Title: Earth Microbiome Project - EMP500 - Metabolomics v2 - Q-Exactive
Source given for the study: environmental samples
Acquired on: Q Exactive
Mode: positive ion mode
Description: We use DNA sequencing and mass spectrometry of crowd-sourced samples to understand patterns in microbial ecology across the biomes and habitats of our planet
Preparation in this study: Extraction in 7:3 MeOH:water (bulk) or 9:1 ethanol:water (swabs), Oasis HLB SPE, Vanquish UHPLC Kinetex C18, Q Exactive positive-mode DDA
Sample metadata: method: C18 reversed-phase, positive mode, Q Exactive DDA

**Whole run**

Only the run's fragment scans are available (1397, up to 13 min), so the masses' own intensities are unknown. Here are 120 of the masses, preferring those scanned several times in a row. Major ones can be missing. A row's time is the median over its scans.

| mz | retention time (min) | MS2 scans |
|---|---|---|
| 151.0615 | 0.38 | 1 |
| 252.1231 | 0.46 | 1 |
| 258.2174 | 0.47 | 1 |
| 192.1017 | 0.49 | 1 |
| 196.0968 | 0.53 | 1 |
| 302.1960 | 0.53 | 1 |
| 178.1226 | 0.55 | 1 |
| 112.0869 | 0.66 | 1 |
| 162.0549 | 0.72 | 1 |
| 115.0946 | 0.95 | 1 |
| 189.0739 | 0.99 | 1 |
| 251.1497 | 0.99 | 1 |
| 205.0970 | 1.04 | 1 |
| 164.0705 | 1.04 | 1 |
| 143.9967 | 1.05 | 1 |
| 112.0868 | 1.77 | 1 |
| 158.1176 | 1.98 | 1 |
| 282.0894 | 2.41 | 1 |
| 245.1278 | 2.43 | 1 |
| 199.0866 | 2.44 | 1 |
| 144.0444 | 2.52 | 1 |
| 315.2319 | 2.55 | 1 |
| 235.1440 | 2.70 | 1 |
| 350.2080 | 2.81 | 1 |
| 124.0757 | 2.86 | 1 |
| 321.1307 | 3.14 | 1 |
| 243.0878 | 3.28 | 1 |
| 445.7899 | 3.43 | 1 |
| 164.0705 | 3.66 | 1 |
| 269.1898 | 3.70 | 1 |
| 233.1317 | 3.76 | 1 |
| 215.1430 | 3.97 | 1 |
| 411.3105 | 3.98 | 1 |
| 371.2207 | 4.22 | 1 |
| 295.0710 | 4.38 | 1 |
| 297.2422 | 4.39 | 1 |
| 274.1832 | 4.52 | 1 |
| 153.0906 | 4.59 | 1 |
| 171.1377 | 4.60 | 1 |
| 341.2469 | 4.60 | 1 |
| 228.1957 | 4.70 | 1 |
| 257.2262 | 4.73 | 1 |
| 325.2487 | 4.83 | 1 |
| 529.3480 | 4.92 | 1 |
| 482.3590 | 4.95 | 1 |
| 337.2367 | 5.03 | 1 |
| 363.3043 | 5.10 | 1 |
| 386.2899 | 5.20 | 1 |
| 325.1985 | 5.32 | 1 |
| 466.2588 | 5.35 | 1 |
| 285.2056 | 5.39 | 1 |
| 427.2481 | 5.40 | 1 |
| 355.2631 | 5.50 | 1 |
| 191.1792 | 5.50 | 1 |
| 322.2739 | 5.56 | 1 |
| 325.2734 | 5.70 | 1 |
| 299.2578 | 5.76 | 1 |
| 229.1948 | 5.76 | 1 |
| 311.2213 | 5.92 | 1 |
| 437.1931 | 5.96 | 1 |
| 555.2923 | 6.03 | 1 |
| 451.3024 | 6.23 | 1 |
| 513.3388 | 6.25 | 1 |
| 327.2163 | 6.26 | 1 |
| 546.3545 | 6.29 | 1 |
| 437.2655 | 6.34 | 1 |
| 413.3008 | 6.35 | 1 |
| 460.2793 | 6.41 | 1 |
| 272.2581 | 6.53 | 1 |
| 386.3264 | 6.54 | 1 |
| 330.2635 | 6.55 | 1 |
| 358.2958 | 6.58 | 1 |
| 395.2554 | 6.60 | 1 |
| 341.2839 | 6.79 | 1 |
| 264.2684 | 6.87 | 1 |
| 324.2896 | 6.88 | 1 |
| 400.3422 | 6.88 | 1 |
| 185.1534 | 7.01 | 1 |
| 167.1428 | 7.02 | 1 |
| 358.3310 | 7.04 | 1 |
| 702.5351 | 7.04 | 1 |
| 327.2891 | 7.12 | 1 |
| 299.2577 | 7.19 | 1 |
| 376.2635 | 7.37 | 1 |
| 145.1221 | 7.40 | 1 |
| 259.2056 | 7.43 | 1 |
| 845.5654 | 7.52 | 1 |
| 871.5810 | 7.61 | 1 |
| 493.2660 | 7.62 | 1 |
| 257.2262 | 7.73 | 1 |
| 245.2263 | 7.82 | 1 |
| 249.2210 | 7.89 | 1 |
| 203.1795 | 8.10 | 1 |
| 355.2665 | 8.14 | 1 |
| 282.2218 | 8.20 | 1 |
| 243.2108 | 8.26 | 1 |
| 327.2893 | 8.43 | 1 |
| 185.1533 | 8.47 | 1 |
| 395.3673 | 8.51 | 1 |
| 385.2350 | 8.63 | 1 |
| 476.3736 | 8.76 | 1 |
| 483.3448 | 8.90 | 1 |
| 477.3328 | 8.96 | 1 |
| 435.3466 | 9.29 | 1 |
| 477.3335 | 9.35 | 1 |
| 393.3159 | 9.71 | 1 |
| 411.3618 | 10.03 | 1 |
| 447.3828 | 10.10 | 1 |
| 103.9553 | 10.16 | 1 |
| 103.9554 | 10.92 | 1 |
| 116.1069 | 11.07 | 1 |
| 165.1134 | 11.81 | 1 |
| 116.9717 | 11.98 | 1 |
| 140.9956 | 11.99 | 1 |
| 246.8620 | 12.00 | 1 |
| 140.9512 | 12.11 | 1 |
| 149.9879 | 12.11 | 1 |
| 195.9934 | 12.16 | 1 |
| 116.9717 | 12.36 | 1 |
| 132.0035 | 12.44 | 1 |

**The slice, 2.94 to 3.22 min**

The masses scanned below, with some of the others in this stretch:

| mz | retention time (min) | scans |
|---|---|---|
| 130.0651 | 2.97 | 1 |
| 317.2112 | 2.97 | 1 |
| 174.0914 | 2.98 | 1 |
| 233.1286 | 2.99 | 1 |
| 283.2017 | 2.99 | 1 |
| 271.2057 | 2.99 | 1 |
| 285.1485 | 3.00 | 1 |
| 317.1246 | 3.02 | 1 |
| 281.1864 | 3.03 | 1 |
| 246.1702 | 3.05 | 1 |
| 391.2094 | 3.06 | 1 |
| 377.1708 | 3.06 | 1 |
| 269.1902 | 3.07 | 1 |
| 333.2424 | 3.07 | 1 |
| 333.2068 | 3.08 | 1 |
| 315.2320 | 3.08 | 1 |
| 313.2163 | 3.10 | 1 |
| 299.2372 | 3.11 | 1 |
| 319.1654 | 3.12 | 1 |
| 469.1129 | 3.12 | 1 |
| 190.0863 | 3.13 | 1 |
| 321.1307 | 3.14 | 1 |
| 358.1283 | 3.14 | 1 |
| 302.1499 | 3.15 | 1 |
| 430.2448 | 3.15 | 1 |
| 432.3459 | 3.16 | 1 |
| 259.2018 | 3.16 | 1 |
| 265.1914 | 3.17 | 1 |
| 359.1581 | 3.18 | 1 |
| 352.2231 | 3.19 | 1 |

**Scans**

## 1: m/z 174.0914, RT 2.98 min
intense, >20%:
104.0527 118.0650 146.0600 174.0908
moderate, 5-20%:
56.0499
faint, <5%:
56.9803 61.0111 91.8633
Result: Composition C11H12NO+; not identified further. May be an in-source fragment.
Peak formulas, by exact mass:
- 56.0499: C3H6N+
- 118.0650: C8H8N+ (C3H4O lost)
- 146.0600: C9H8NO+ (C2H4 lost)
- 174.0908: C11H12NO+ (precursor)

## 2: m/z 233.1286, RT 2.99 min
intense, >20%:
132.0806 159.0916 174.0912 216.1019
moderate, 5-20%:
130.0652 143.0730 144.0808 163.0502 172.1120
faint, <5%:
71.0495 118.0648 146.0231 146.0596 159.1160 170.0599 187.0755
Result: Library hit: Tryptophan ethyl ester; C13H16N2O2; [M+H]+; CCOC(=O)C(N)Cc1c[nH]c2ccccc12. Class: Organic acids and derivatives > Carboxylic acids and derivatives.
Peak formulas, by exact mass:
- 118.0648: C8H8N+ from *c1c[nH]c2ccccc12
- 130.0652: C9H8N+ indolylmethyl (quinolinium)
- 132.0806: C9H10N+ from *Cc1c[nH]c2ccccc12
- 143.0730: C10H9N+•
- 144.0808: C10H10N+ (C3H7NO2 lost)
- 146.0596: C9H8NO+ (C4H9NO lost)
- 159.0916: C10H11N2+ tryptophan immonium
- 170.0599: C11H8NO+
- 172.1120: C12H14N+ (CH3NO2 lost)
- 174.0912: C11H12NO+ (C2H5NO lost)
- 216.1019: C13H14NO2+ (NH3 lost)

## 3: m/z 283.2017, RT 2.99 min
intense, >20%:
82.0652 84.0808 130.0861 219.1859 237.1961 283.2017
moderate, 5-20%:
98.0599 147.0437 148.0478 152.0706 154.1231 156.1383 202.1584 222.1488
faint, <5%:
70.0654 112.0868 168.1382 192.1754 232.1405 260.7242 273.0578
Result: Composition C15H27N2O3+; not identified further. Class: Carboxylic acids and derivatives.
Peak formulas, by exact mass:
- 70.0654: C4H8N+
- 82.0652: C5H8N+
- 84.0808: C5H10N+
- 98.0599: C5H8NO+
- 130.0861: C6H12NO2+
- 147.0437: C9H7O2+
- 152.0706: C8H10NO2+
- 154.1231: C9H16NO+
- 156.1383: C9H18NO+
- 202.1584: C14H20N+
- 219.1859: C14H23N2+ (CH2O2 + H2O lost)
- 222.1488: C13H20NO2+ (C2H7NO lost)
- 237.1961: C14H25N2O+ (CH2O2 lost)
- 283.2017: C15H27N2O3+ (precursor)

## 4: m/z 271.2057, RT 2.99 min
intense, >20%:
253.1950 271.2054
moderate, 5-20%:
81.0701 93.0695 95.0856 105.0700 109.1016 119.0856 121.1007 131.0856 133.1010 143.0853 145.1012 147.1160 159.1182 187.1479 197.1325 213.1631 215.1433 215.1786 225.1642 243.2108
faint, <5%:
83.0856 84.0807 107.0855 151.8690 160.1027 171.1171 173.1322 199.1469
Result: Composition C19H27O+; not identified further.
Peak formulas, by exact mass:
- 81.0701: C6H9+
- 83.0856: C6H11+
- 93.0695: C7H9+
- 95.0856: C7H11+
- 105.0700: C8H9+
- 107.0855: C8H11+
- 109.1016: C8H13+
- 119.0856: C9H11+
- 131.0856: C10H11+
- 133.1010: C10H13+
- 143.0853: C11H11+
- 145.1012: C11H13+
- 147.1160: C11H15+
- 171.1171: C13H15+
- 173.1322: C13H17+ (C6H10O lost)
- 187.1479: C14H19+ (C5H8O lost)
- 197.1325: C15H17+ (C4H10O lost)
- 213.1631: C16H21+ (C3H6O lost)
- 215.1433: C15H19O+ (C4H8 lost)
- 215.1786: C16H23+ (C3H4O lost)
- 225.1642: C17H21+ (C2H6O lost)
- 243.2108: C18H27+ (CO lost)
- 253.1950: C19H25+ (H2O lost)
- 271.2054: C19H27O+ (precursor)

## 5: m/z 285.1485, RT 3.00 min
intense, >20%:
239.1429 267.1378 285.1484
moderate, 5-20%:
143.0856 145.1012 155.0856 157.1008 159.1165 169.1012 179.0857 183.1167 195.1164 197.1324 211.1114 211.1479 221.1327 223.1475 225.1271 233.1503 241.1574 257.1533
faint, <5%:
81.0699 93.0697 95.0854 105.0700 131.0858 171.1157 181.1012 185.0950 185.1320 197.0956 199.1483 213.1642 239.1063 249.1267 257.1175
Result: Composition C18H21O3+; not identified further.
Peak formulas, by exact mass:
- 131.0858: C10H11+
- 143.0856: C11H11+
- 145.1012: C11H13+
- 155.0856: C12H11+
- 157.1008: C12H13+
- 159.1165: C12H15+
- 169.1012: C13H13+
- 179.0857: C14H11+
- 181.1012: C14H13+
- 183.1167: C14H15+
- 185.1320: C14H17+
- 195.1164: C15H15+ (C3H6O3 lost)
- 197.1324: C15H17+ (C3H4O3 lost)
- 211.1114: C15H15O+ (C3H6O2 lost)
- 211.1479: C16H19+ (C2H2O3 lost)
- 213.1642: C16H21+ (C2O3 lost)
- 221.1327: C17H17+ (CH2O2 + H2O lost)
- 223.1475: C17H19+ (CH2O3 lost)
- 225.1271: C16H17O+ (C2H4O2 lost)
- 239.1429: C17H19O+ (CH2O2 lost)
- 257.1175: C16H17O3+ (C2H4 lost)
- 257.1533: C17H21O2+ (CO lost)
- 267.1378: C18H19O2+ (H2O lost)
- 285.1484: C18H21O3+ (precursor)

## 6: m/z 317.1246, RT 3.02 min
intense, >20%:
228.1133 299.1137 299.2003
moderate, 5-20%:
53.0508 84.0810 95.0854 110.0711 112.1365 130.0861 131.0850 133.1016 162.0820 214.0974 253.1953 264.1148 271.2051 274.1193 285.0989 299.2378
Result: Tentative composition C15H17N4O4+.
Peak formulas, by exact mass:
- 84.0810: C5H10N+
- 95.0854: C7H11+
- 110.0711: C5H8N3+
- 130.0861: C6H12NO2+
- 131.0850: C10H11+
- 133.1016: C10H13+
- 214.0974: C12H12N3O+
- 228.1133: C13H14N3O+ (C2H3NO3 lost)
- 274.1193: C14H16N3O3+ (HNCO lost)
- 285.0989: C14H13N4O3+ (CH4O lost)
- 299.1137: C15H15N4O3+ (H2O lost)

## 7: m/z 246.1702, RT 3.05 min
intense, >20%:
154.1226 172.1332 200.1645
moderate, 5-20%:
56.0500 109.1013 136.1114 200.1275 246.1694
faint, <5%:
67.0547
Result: Composition C12H24NO4+; not identified further. Class: Carboxylic acids and derivatives.
Peak formulas, by exact mass:
- 56.0500: C3H6N+
- 67.0547: C5H7+
- 109.1013: C8H13+
- 136.1114: C9H14N+
- 154.1226: C9H16NO+ (C3H8O3 lost)
- 172.1332: C9H18NO2+ (C3H6O2 lost)
- 200.1275: C10H18NO3+ (C2H6O lost)
- 200.1645: C11H22NO2+ (CH2O2 lost)
- 246.1694: C12H24NO4+ (precursor)

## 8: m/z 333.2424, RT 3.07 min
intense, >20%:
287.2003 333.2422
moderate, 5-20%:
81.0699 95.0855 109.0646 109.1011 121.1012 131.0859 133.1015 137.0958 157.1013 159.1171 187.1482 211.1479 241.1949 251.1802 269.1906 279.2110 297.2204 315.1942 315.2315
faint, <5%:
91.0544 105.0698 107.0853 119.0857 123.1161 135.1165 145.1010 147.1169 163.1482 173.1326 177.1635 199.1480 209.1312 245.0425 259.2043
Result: Composition C21H33O3+; not identified further.
Peak formulas, by exact mass:
- 81.0699: C6H9+
- 91.0544: C7H7+
- 95.0855: C7H11+
- 105.0698: C8H9+
- 107.0853: C8H11+
- 109.0646: C7H9O+
- 109.1011: C8H13+
- 119.0857: C9H11+
- 123.1161: C9H15+
- 131.0859: C10H11+
- 133.1015: C10H13+
- 135.1165: C10H15+
- 137.0958: C9H13O+
- 145.1010: C11H13+
- 147.1169: C11H15+
- 157.1013: C12H13+
- 159.1171: C12H15+
- 163.1482: C12H19+
- 173.1326: C13H17+
- 177.1635: C13H21+
- 187.1482: C14H19+
- 199.1480: C15H19+
- 241.1949: C18H25+ (C3H8O3 lost)
- 251.1802: C19H23+
- 269.1906: C19H25O+
- 279.2110: C21H27+ (3 H2O lost)
- 287.2003: C19H27O2+ (C2H6O lost)
- 297.2204: C21H29O+ (2 H2O lost)
- 315.2315: C21H31O2+ (H2O lost)
- 333.2422: C21H33O3+ (precursor)

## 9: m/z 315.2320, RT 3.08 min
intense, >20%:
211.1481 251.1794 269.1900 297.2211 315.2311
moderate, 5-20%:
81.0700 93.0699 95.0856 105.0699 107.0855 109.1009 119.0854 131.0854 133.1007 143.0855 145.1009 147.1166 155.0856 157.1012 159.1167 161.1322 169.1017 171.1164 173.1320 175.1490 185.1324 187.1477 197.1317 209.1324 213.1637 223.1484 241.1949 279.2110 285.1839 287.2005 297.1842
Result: Composition C21H31O2+; not identified further.
Peak formulas, by exact mass:
- 81.0700: C6H9+
- 93.0699: C7H9+
- 95.0856: C7H11+
- 105.0699: C8H9+
- 107.0855: C8H11+
- 109.1009: C8H13+
- 119.0854: C9H11+
- 131.0854: C10H11+
- 133.1007: C10H13+
- 143.0855: C11H11+
- 145.1009: C11H13+
- 147.1166: C11H15+
- 155.0856: C12H11+
- 157.1012: C12H13+
- 159.1167: C12H15+
- 161.1322: C12H17+
- 169.1017: C13H13+
- 171.1164: C13H15+
- 173.1320: C13H17+
- 175.1490: C13H19+
- 185.1324: C14H17+
- 187.1477: C14H19+
- 197.1317: C15H17+
- 211.1481: C16H19+
- 213.1637: C16H21+
- 241.1949: C18H25+ (C3H6O2 lost)
- 251.1794: C19H23+
- 269.1900: C19H25O+ (C2H6O lost)
- 279.2110: C21H27+ (2 H2O lost)
- 285.1839: C19H25O2+ (C2H6 lost)
- 287.2005: C19H27O2+ (C2H4 lost)
- 297.2211: C21H29O+ (H2O lost)
- 315.2311: C21H31O2+ (precursor)

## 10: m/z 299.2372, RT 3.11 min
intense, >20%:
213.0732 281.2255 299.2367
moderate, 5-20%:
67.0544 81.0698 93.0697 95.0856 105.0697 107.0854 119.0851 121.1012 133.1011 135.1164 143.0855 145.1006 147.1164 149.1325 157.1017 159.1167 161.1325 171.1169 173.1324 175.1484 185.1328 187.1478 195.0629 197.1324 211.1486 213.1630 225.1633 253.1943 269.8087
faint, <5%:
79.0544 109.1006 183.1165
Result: Composition C21H31O+; not identified further. Class: Steroids and steroid derivatives.
Peak formulas, by exact mass:
- 67.0544: C5H7+
- 79.0544: C6H7+
- 81.0698: C6H9+
- 93.0697: C7H9+
- 95.0856: C7H11+
- 105.0697: C8H9+
- 107.0854: C8H11+
- 109.1006: C8H13+
- 119.0851: C9H11+
- 133.1011: C10H13+
- 135.1164: C10H15+
- 143.0855: C11H11+
- 145.1006: C11H13+
- 147.1164: C11H15+
- 149.1325: C11H17+
- 157.1017: C12H13+
- 159.1167: C12H15+
- 161.1325: C12H17+
- 171.1169: C13H15+
- 173.1324: C13H17+
- 175.1484: C13H19+
- 183.1165: C14H15+
- 185.1328: C14H17+
- 187.1478: C14H19+
- 197.1324: C15H17+
- 211.1486: C16H19+ (C5H12O lost)
- 213.1630: C16H21+ (C5H10O lost)
- 225.1633: C17H21+ (C4H10O lost)
- 253.1943: C19H25+ (C2H6O lost)
- 281.2255: C21H29+ (H2O lost)
- 299.2367: C21H31O+ (precursor)
Chance of each structure:
- 5beta-pregnan-3,20-dione, CC(=O)C1CCC2C3CCC4CC(=O)CCC4(C)C3CCC12C as [M+H-H2O]+ (0.43)
- CC(=O)C1CCC2C3C=CC4=CCCCC4(C)C3CCC12C as [M+H]+ (0.11)
- none of these (0.46)

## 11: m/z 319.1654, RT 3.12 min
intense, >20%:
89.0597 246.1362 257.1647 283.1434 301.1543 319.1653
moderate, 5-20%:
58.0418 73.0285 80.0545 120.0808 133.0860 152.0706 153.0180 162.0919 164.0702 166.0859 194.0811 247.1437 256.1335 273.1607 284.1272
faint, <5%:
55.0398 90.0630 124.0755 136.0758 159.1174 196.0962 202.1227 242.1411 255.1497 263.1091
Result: Tentative composition C17H23N2O4+.
Peak formulas, by exact mass:
- 73.0285: C3H5O2+
- 120.0808: C8H10N+
- 152.0706: C8H10NO2+
- 153.0180: C7H5O4+
- 162.0919: C10H12NO+
- 164.0702: C9H10NO2+
- 166.0859: C9H12NO2+
- 194.0811: C10H12NO3+
- 196.0962: C10H14NO3+
- 202.1227: C13H16NO+
- 246.1362: C14H18N2O2+•
- 247.1437: C14H19N2O2+ (C3H4O2 lost)
- 255.1497: C16H19N2O+ (CH2O2 + H2O lost)
- 256.1335: C16H18NO2+ (CH5NO2 lost)
- 257.1647: C16H21N2O+ (CH2O3 lost)
- 283.1434: C17H19N2O2+ (2 H2O lost)
- 284.1272: C17H18NO3+ (H2O + NH3 lost)
- 301.1543: C17H21N2O3+ (H2O lost)
- 319.1653: C17H23N2O4+ (precursor)

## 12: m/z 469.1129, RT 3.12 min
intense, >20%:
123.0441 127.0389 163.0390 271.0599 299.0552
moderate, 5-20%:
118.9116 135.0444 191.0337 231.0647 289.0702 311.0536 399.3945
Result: Composition C24H21O10+; not identified further. Class: Flavonoids.
Peak formulas, by exact mass:
- 123.0441: C7H7O2+
- 127.0389: C6H7O3+
- 135.0444: C8H7O2+
- 163.0390: C9H7O3+
- 191.0337: C10H7O4+
- 231.0647: C13H11O4+
- 271.0599: C15H11O5+
- 289.0702: C15H13O6+
- 299.0552: C16H11O6+

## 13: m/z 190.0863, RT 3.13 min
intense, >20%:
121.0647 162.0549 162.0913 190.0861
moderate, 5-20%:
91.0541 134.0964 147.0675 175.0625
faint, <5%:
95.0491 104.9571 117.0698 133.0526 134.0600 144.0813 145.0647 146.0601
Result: Composition C11H12NO2+; not identified further.
Peak formulas, by exact mass:
- 91.0541: C7H7+ (C4H5NO2 lost)
- 95.0491: C6H7O+ (C5H5NO lost)
- 117.0698: C9H9+ (C2H3NO2 lost)
- 121.0647: C8H9O+ (C3H3NO lost)
- 134.0964: C9H12N+ (C2O2 lost)
- 145.0647: C10H9O+ (CH3NO lost)
- 146.0601: C9H8NO+ (C2H4O lost)
- 147.0675: C9H9NO+•
- 162.0549: C9H8NO2+ (C2H4 lost)
- 162.0913: C10H12NO+ (CO lost)
- 190.0861: C11H12NO2+ (precursor)

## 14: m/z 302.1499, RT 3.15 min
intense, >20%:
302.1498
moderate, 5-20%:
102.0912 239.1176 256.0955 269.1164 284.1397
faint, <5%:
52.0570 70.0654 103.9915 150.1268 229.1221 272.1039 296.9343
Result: Tentative composition C16H20N3O3+.
Peak formulas, by exact mass:
- 70.0654: C4H8N+
- 102.0912: C5H12NO+
- 150.1268: C10H16N+
- 229.1221: C15H17O2+ (CH3N3O lost)
- 239.1176: C15H15N2O+ (CH5NO2 lost)
- 269.1164: C15H15N3O2+•
- 284.1397: C16H18N3O2+ (H2O lost)
- 302.1498: C16H20N3O3+ (precursor)

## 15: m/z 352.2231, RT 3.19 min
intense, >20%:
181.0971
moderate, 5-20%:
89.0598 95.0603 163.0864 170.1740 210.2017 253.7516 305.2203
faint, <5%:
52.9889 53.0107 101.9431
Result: Tentative composition C18H30N3O4+.
Peak formulas, by exact mass:
- 95.0603: C5H7N2+
- 163.0864: C9H11N2O+
- 181.0971: C9H13N2O2+

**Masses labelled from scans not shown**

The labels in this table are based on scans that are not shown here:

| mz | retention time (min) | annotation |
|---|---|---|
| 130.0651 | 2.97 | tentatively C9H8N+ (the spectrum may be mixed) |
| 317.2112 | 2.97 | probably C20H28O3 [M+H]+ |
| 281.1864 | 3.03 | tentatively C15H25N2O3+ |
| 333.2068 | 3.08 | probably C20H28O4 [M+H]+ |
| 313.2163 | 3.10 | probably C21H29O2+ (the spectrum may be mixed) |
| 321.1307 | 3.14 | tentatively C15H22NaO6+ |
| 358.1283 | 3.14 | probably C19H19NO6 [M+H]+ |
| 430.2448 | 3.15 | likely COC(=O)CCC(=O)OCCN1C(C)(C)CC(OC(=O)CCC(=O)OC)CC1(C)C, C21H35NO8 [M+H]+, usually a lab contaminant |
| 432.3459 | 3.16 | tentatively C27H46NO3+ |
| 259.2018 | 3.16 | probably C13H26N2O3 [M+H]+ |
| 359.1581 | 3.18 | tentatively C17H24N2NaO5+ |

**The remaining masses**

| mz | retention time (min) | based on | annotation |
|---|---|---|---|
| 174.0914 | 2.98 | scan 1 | C11H12NO+ |
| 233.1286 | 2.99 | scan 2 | putatively Tryptophan ethyl ester, C13H16N2O2 [M+H]+ |
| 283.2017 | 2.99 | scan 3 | C15H27N2O3+ |
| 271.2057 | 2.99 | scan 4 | C19H27O+ |
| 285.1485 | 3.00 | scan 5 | C18H21O3+ |
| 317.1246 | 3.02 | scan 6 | tentatively C15H17N4O4+ |
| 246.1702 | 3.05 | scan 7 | C12H24NO4+ |
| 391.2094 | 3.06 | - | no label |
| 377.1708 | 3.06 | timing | probably [M+2Na-H]+ of the molecule that gives 333.2068 (C20H28O4) |
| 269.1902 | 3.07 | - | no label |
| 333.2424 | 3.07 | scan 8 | C21H33O3+ |
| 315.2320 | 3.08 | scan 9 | C21H31O2+ |
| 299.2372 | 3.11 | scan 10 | C21H31O+ |
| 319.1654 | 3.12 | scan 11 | tentatively C17H23N2O4+ |
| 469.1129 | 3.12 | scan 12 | C24H21O10+ |
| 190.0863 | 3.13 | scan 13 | C11H12NO2+ |
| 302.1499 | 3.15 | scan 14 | tentatively C16H20N3O3+ |
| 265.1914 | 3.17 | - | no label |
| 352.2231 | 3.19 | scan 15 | tentatively C18H30N3O4+ |

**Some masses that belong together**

- At 3.08 min, 2 masses probably come from one molecule, C20H28O4: 333.2068 [M+H]+ and 377.1708 [M+2Na-H]+.